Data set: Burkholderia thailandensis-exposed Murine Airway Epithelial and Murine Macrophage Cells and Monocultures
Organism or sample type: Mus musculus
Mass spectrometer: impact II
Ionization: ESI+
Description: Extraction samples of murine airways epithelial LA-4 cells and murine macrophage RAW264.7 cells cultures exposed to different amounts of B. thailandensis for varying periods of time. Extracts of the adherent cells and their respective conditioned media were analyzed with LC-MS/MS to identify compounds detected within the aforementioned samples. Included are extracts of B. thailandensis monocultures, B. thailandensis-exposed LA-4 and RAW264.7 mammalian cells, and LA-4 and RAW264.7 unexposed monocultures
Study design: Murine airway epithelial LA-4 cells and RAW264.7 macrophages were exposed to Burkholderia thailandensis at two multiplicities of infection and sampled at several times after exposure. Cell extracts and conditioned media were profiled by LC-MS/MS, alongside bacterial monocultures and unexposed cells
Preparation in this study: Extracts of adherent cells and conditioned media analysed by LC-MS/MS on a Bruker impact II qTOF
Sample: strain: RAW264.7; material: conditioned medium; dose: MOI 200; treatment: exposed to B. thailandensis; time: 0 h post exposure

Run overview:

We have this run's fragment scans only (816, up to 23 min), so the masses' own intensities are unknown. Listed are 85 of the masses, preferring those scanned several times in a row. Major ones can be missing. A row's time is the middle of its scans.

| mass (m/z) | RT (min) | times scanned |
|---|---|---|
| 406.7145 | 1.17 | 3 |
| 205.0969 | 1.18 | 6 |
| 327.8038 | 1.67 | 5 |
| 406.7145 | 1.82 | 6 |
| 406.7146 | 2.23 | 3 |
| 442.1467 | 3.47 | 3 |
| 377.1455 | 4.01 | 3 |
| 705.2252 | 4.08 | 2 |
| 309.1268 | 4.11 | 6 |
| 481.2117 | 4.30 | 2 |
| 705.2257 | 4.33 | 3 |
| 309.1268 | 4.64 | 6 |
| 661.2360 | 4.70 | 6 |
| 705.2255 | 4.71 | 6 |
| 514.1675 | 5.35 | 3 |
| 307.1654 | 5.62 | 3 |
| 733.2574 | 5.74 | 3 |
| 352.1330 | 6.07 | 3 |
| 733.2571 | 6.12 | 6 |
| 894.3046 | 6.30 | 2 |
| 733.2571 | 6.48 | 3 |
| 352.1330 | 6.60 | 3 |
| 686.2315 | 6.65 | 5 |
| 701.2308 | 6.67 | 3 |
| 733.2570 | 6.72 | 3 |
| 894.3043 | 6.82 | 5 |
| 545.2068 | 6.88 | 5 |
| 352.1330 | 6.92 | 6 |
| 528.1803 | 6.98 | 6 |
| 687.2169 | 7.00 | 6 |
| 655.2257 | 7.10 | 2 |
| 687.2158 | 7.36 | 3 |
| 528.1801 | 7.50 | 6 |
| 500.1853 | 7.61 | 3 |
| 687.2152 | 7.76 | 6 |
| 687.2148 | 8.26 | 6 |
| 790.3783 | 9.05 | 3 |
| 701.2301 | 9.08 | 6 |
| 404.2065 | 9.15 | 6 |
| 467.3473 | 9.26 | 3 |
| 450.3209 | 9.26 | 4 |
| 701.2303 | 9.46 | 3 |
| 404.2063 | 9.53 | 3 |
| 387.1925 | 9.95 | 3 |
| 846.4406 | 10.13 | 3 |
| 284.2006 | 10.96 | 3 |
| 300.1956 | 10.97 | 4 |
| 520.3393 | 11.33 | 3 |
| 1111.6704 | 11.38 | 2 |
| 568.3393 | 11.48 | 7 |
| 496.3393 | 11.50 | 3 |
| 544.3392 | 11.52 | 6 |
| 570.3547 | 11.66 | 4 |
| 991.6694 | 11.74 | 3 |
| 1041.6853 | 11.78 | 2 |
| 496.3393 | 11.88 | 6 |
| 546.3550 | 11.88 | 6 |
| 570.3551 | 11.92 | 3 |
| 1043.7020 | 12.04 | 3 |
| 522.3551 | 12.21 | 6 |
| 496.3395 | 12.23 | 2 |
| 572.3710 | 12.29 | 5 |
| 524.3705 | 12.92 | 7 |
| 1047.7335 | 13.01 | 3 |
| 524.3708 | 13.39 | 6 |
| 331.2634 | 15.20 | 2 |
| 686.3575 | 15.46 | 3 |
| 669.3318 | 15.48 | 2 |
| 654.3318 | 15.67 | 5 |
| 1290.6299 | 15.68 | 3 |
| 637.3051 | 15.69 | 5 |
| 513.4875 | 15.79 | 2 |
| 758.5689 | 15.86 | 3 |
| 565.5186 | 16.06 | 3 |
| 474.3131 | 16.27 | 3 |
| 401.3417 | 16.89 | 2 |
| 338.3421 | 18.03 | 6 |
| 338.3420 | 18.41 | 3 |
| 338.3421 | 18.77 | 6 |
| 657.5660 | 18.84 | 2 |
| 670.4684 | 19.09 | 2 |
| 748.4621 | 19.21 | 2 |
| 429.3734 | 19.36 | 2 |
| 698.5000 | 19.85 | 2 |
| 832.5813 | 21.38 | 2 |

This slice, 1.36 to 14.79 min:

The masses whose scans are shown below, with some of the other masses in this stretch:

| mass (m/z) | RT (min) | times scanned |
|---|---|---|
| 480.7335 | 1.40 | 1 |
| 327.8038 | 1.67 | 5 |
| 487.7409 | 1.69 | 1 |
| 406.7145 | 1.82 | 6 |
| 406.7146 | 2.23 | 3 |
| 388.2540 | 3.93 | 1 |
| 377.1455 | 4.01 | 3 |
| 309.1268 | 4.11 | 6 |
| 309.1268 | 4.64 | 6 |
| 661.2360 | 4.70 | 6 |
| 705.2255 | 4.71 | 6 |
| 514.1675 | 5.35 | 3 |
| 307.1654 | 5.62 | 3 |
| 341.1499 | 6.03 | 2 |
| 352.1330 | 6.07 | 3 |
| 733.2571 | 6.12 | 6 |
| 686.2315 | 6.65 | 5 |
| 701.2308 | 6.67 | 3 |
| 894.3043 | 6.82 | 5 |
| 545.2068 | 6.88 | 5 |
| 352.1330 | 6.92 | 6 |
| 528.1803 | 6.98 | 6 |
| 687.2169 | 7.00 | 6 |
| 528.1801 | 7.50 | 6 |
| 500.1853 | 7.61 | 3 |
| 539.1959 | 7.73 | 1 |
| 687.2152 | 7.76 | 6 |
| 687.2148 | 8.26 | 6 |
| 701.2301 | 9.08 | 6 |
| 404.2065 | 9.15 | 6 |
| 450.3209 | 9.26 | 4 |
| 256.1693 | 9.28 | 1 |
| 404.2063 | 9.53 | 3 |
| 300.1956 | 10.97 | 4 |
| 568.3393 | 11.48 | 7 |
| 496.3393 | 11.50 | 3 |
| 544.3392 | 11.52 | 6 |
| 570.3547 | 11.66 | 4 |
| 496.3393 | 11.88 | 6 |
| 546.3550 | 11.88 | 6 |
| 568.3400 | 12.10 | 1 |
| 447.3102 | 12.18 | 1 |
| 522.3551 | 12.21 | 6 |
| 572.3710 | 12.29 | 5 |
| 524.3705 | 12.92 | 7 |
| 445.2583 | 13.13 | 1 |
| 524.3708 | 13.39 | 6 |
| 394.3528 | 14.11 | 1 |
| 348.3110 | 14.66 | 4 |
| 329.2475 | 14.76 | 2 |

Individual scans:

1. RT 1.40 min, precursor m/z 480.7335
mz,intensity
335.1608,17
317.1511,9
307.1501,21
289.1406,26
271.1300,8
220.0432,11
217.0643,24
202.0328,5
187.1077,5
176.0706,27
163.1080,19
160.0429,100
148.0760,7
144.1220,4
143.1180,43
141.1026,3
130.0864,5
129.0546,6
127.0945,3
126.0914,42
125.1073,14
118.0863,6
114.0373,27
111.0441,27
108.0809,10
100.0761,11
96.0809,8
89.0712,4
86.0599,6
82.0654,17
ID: Fragments with one fitting formula: 163.1080 C6H15N2O3+, 143.1180 C7H15N2O+, 129.0546 C6H9O3+, 126.0914 C7H12NO+, 125.1073 C7H13N2+, 118.0863 C5H12NO2+, 111.0441 C6H7O2+, 108.0809 C7H10N+, 100.0761 C5H10NO+, 96.0809 C6H10N+, 86.0599 C4H8NO+, 82.0654 C5H8N+. No formula scored well. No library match.

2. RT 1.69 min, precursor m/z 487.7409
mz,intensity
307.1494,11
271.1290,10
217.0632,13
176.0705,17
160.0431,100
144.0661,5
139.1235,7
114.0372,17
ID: Fragments with one fitting formula: 144.0661 C6H10NO3+, 139.1235 C8H15N2+. No formula scored well. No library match.

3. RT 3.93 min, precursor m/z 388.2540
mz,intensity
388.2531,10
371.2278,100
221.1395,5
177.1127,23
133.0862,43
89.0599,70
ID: Octaethylene glycol, OCCOCCOCCOCCOCCOCCOCCOCCO; C16H34O9, [M+NH4]+. No standard was run. Class: Organooxygen compounds.
Annotated peaks: 89.0599 C4H9O2+ | 133.0862 C6H13O3+ | 177.1127 C8H17O4+ | 371.2278 C16H35O9+ (NH3 lost) | 388.2531 precursor
Candidates for C16H34O9 [M+NH4]+, with the chance of each: Octaethylene glycol, OCCOCCOCCOCCOCCOCCOCCOCCO 0.92 | not listed 0.08

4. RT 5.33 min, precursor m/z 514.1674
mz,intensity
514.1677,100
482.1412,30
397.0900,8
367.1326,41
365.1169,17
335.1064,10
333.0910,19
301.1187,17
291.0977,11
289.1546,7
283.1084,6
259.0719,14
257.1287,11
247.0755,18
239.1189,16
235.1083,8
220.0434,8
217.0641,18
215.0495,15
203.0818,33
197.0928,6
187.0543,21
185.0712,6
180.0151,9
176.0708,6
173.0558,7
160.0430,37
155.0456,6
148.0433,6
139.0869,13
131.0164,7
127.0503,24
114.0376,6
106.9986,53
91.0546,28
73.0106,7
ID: Likely formula C22H31N3O7S2 ([M+H]+, ion C22H32N3O7S2+).
Annotated peaks: 73.0106 C3H5S+ | 91.0546 C7H7+ | 114.0376 C5H8NS+ | 127.0503 C5H7N2O2+ | 131.0164 C5H7O2S+ | 139.0869 C7H11N2O+ | 148.0433 C5H10NO2S+ | 155.0456 C6H7N2O3+ | 160.0430 C6H10NO2S+ | 173.0558 C6H9N2O4+ | 176.0708 C10H10NO2+ | 180.0151 C5H10NO2S2+ | 185.0712 C11H9N2O+ | 197.0928 C9H13N2O3+ | 203.0818 C11H11N2O2+ | 220.0434 C11H10NO2S+ | 235.1083 C12H15N2O3+ | 257.1287 C15H17N2O2+ | 259.0719 C13H11N2O4+ | 283.1084 C16H15N2O3+ | 289.1546 C16H21N2O3+ | 301.1187 C16H17N2O4+ | 333.0910 C16H17N2O4S+ | 335.1064 C16H19N2O4S+ | 365.1169 C17H21N2O5S+ | 367.1326 C17H23N2O5S+ | 397.0900 C17H21N2O5S2+ | 482.1412 C21H28N3O6S2+ (CH4O lost) | 514.1677 precursor

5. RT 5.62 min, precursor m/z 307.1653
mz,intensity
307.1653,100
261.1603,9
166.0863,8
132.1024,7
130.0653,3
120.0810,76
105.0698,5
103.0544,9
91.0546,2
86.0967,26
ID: Likely formula C16H22N2O4 ([M+H]+, ion C16H23N2O4+). Class: Carboxylic acids and derivatives.
Annotated peaks: 86.0967 C5H12N+ | 103.0544 C8H7+ | 105.0698 C8H9+ | 120.0810 C8H10N+ | 132.1024 C6H14NO2+ | 166.0863 C9H12NO2+ | 261.1603 C15H21N2O2+ (CH2O2 lost) | 307.1653 precursor

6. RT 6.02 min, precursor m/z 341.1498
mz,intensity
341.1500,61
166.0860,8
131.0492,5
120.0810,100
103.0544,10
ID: Tentative composition C19H21N2O4+. Class: Carboxylic acids and derivatives.
Annotated peaks: 103.0544 C8H7+ | 120.0810 C8H10N+ | 131.0492 C9H7O+ | 166.0860 C9H12NO2+ | 341.1500 precursor

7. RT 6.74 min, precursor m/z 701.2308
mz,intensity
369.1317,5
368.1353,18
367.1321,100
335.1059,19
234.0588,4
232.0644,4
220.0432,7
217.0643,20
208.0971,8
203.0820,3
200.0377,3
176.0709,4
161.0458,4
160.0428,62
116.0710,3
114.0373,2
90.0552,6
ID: Formula only (level 4): ion C22H46N4O17PS+; adduct uncertain.
Annotated peaks: 90.0552 C3H8NO2+ | 160.0428 C6H10NO2S+ | 208.0971 C11H14NO3+ | 220.0432 C11H10NO2S+

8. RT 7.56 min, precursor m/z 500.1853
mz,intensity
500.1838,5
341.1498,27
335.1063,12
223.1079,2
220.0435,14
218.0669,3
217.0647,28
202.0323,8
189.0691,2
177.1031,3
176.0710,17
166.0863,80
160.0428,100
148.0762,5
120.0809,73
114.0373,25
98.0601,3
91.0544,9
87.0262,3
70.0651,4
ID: Likely formula C25H29N3O6S ([M+H]+, ion C25H30N3O6S+).
Annotated peaks: 91.0544 C7H7+ | 114.0373 C5H8NS+ | 120.0809 C8H10N+ | 148.0762 C9H10NO+ | 160.0428 C6H10NO2S+ | 166.0863 C9H12NO2+ | 176.0710 C10H10NO2+ | 202.0323 C11H8NOS+ | 220.0435 C11H10NO2S+ | 341.1498 C19H21N2O4+ | 500.1838 precursor
Candidates for C25H29N3O6S [M+H]+, with the chance of each: CC1(C)SC(C(NC(=O)Cc2ccccc2)C(=O)NC(Cc2ccccc2)C(=O)O)NC1C(=O)O (in silico) 0.23 | not listed 0.77

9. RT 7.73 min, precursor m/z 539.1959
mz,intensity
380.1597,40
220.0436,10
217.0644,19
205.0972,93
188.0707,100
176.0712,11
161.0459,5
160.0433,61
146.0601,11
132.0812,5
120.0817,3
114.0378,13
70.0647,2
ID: Likely formula C27H30N4O6S ([M+H]+, ion C27H31N4O6S+). Class: Carboxylic acids and derivatives.
Annotated peaks: 114.0378 C5H8NS+ | 132.0812 C9H10N+ | 146.0601 C9H8NO+ | 160.0433 C6H10NO2S+ | 176.0712 C10H10NO2+ | 188.0707 C11H10NO2+ | 205.0972 C11H13N2O2+ | 220.0436 C11H10NO2S+ | 380.1597 C21H22N3O4+
Candidates for C27H30N4O6S [M+H]+, with the chance of each: CC1(C)SC(C(NC(=O)Cc2ccccc2)C(=O)NC(Cc2c[nH]c3ccccc23)C(=O)O)NC1C(=O)O (in silico) 0.22 | not listed 0.78

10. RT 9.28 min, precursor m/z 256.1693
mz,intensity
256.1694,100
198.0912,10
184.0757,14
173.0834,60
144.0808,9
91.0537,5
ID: Composition C17H22NO+; not identified further. Class: Quinolines and derivatives.
Annotated peaks: 91.0537 C7H7+ | 144.0808 C10H10N+ | 173.0834 C11H11NO+• | 184.0757 C12H10NO+ (C5H12 lost) | 198.0912 C13H12NO+ (C4H10 lost) | 256.1694 precursor

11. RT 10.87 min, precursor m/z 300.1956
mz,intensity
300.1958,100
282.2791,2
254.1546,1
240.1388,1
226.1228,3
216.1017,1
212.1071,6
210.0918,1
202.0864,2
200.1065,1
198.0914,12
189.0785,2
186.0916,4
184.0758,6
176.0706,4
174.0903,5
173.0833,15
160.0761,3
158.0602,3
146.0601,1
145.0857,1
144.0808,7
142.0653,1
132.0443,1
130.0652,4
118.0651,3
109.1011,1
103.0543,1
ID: C19H25NO2, [M+H]+, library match (level 2). SMILES CCCCCCC=CCc1c(C)c(O)c2ccccc2[n+]1[O-].
Annotated peaks: 103.0543 C8H7+ | 109.1011 C8H13+ | 118.0651 C8H8N+ | 130.0652 C9H8N+ | 132.0443 C8H6NO+ | 142.0653 C10H8N+ | 144.0808 C10H10N+ | 146.0601 C9H8NO+ | 158.0602 C10H8NO+ | 160.0761 C10H10NO+ | 173.0833 C11H11NO+• | 176.0706 C10H10NO2+ | 184.0758 C12H10NO+ | 186.0916 C12H12NO+ | 189.0785 C11H11NO2+• | 198.0914 C13H12NO+ | 200.1065 C13H14NO+ | 202.0864 C12H12NO2+ (C7H14 lost) | 212.1071 C14H14NO+ (C5H12O lost) | 216.1017 C13H14NO2+ (C6H12 lost) | 226.1228 C15H16NO+ (C4H10O lost) | 240.1388 C16H18NO+ (C3H8O lost) | 254.1546 C17H20NO+ (C2H6O lost) | 300.1958 precursor

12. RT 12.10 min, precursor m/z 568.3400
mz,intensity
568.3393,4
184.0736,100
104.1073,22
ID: Likely the lipid LPC 22:6 (C30H50NO7P, [M+H]+).
Annotated peaks: 104.1073 C5H14NO+ | 184.0736 C5H15NO4P+ | 568.3393 precursor

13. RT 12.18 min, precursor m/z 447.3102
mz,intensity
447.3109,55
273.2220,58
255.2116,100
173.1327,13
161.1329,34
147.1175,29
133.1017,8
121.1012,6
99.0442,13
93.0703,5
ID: Composition C27H43O5+; not identified further.
Annotated peaks: 93.0703 C7H9+ | 99.0442 C5H7O2+ | 121.1012 C9H13+ | 133.1017 C10H13+ | 147.1175 C11H15+ | 161.1329 C12H17+ | 173.1327 C13H17+ | 255.2116 C19H27+ | 273.2220 C19H29O+ | 447.3109 precursor

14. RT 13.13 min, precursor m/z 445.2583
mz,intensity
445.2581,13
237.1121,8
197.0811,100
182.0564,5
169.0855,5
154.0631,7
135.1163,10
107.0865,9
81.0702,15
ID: Tentative composition C26H37O6+.
Annotated peaks: 81.0702 C6H9+ | 107.0865 C8H11+ | 135.1163 C10H15+ | 169.0855 C9H13O3+ | 197.0811 C10H13O4+ | 237.1121 C13H17O4+ | 445.2581 precursor

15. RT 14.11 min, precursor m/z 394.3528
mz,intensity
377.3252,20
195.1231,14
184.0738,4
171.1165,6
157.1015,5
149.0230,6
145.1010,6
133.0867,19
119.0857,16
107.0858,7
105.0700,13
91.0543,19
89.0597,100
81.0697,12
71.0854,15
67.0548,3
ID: Tentative composition C21H48NO5+.
Annotated peaks: 71.0854 C5H11+ | 81.0697 C6H9+ | 91.0543 C7H7+ | 105.0700 C8H9+ | 107.0858 C8H11+ | 119.0857 C9H11+ | 145.1010 C11H13+ | 195.1231 C8H19O5+ | 377.3252 C21H45O5+ (NH3 lost)
Candidates for C21H44O5 [M+NH4]+, with the chance of each: 2-[2-[2-(2-tridecoxyethoxy)ethoxy]ethoxy]ethanol, CCCCCCCCCCCCCOCCOCCOCCOCCO 0.10 | not listed 0.90

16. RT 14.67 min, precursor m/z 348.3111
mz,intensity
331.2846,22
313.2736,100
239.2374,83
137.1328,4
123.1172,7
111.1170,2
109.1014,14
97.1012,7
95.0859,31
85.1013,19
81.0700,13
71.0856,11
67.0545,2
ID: C19H38O4, seen as [M+NH4]+: MG 16:0. (monoacylglycerol).
Annotated peaks: 71.0856 C5H11+ | 81.0700 C6H9+ | 85.1013 C6H13+ | 95.0859 C7H11+ | 97.1012 C7H13+ | 109.1014 C8H13+ | 123.1172 C9H15+ | 137.1328 C10H17+ | 239.2374 C16H31O+ | 313.2736 C19H37O3+ (H2O + NH3 lost) | 331.2846 C19H39O4+ (NH3 lost)

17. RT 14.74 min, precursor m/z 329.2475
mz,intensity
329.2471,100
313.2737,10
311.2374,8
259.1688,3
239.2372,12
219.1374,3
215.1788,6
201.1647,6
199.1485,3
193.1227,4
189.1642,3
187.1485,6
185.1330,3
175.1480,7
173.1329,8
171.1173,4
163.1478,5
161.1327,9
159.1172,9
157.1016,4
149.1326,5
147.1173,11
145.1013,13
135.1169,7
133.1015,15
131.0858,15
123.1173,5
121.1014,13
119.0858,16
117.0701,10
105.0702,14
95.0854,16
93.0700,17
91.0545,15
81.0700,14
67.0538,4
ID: Composition C22H33O2+; not identified further. Class: Fatty Acyls.
Annotated peaks: 67.0538 C5H7+ | 81.0700 C6H9+ | 91.0545 C7H7+ | 93.0700 C7H9+ | 95.0854 C7H11+ | 105.0702 C8H9+ | 117.0701 C9H9+ | 119.0858 C9H11+ | 121.1014 C9H13+ | 123.1173 C9H15+ | 131.0858 C10H11+ | 133.1015 C10H13+ | 135.1169 C10H15+ | 145.1013 C11H13+ | 147.1173 C11H15+ | 149.1326 C11H17+ | 157.1016 C12H13+ | 159.1172 C12H15+ | 161.1327 C12H17+ | 163.1478 C12H19+ | 171.1173 C13H15+ | 173.1329 C13H17+ | 175.1480 C13H19+ | 185.1330 C14H17+ | 187.1485 C14H19+ | 189.1642 C14H21+ | 193.1227 C12H17O2+ | 199.1485 C15H19+ | 201.1647 C15H21+ | 215.1788 C16H23+ | 219.1374 C14H19O2+ | 259.1688 C17H23O2+ (C5H10 lost) | 311.2374 C22H31O+ (H2O lost) | 329.2471 precursor

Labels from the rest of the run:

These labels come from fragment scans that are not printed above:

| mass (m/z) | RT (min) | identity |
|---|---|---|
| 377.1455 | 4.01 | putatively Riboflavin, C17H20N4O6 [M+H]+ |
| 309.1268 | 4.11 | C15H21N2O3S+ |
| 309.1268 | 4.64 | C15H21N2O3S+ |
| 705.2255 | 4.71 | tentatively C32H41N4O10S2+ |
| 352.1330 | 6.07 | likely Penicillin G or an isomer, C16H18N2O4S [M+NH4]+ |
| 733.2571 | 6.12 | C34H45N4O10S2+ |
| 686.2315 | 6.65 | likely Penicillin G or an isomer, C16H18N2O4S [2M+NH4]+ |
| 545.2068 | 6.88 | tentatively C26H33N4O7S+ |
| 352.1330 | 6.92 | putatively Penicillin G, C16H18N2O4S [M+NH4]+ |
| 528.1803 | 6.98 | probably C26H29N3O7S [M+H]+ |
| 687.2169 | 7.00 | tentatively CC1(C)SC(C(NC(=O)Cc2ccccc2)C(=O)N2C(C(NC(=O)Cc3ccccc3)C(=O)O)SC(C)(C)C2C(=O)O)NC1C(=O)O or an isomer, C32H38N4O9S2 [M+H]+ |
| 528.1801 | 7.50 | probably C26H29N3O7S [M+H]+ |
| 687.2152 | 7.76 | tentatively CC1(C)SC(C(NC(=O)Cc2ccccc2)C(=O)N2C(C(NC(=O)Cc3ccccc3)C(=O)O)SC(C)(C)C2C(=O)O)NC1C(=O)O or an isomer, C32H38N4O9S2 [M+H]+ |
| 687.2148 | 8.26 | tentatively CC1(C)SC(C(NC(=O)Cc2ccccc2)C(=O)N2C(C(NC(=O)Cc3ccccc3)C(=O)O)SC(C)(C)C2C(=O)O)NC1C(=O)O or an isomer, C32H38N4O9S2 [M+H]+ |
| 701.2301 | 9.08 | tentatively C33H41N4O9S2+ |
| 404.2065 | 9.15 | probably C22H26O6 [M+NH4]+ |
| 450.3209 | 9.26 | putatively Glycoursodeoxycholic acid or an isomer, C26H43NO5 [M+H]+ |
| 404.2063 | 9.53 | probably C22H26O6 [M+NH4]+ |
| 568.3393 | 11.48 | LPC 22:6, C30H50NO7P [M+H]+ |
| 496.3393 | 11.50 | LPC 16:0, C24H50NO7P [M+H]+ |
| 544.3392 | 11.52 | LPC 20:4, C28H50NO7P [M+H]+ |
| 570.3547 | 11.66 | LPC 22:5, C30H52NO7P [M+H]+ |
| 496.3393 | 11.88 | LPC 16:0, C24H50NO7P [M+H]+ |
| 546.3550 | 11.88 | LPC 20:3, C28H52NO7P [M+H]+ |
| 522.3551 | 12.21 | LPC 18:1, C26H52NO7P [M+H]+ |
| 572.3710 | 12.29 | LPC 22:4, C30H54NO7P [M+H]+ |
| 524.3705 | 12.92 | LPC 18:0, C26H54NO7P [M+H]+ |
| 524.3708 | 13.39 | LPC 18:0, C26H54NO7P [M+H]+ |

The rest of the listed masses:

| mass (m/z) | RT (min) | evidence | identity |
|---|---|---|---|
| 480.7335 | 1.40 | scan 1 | unassigned |
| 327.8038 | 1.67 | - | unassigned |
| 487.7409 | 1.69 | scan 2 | unassigned |
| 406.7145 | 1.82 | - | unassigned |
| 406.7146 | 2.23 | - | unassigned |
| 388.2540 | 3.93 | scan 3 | Octaethylene glycol, C16H34O9 [M+NH4]+, usually a lab contaminant |
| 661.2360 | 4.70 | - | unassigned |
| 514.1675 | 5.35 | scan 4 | probably C22H31N3O7S2 [M+H]+ |
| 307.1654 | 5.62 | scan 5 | probably C16H22N2O4 [M+H]+ |
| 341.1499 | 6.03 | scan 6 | tentatively C19H21N2O4+ |
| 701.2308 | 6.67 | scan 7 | C22H46N4O17PS+ |
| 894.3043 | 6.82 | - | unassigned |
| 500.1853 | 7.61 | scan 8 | probably C25H29N3O6S [M+H]+ |
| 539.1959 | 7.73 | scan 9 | probably C27H30N4O6S [M+H]+ |
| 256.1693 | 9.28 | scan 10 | C17H22NO+ |
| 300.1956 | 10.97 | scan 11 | putatively CCCCCCC=CCc1c(C)c(O)c2ccccc2[n+]1[O-], C19H25NO2 [M+H]+ |
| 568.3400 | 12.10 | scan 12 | likely LPC 22:6, C30H50NO7P [M+H]+ |
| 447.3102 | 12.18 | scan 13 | C27H43O5+ |
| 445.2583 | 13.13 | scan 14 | tentatively C26H37O6+ |
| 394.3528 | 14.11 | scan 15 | tentatively C21H48NO5+ |
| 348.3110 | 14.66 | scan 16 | putatively MG 16:0, C19H38O4 [M+NH4]+ |
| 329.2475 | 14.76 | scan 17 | C22H33O2+ |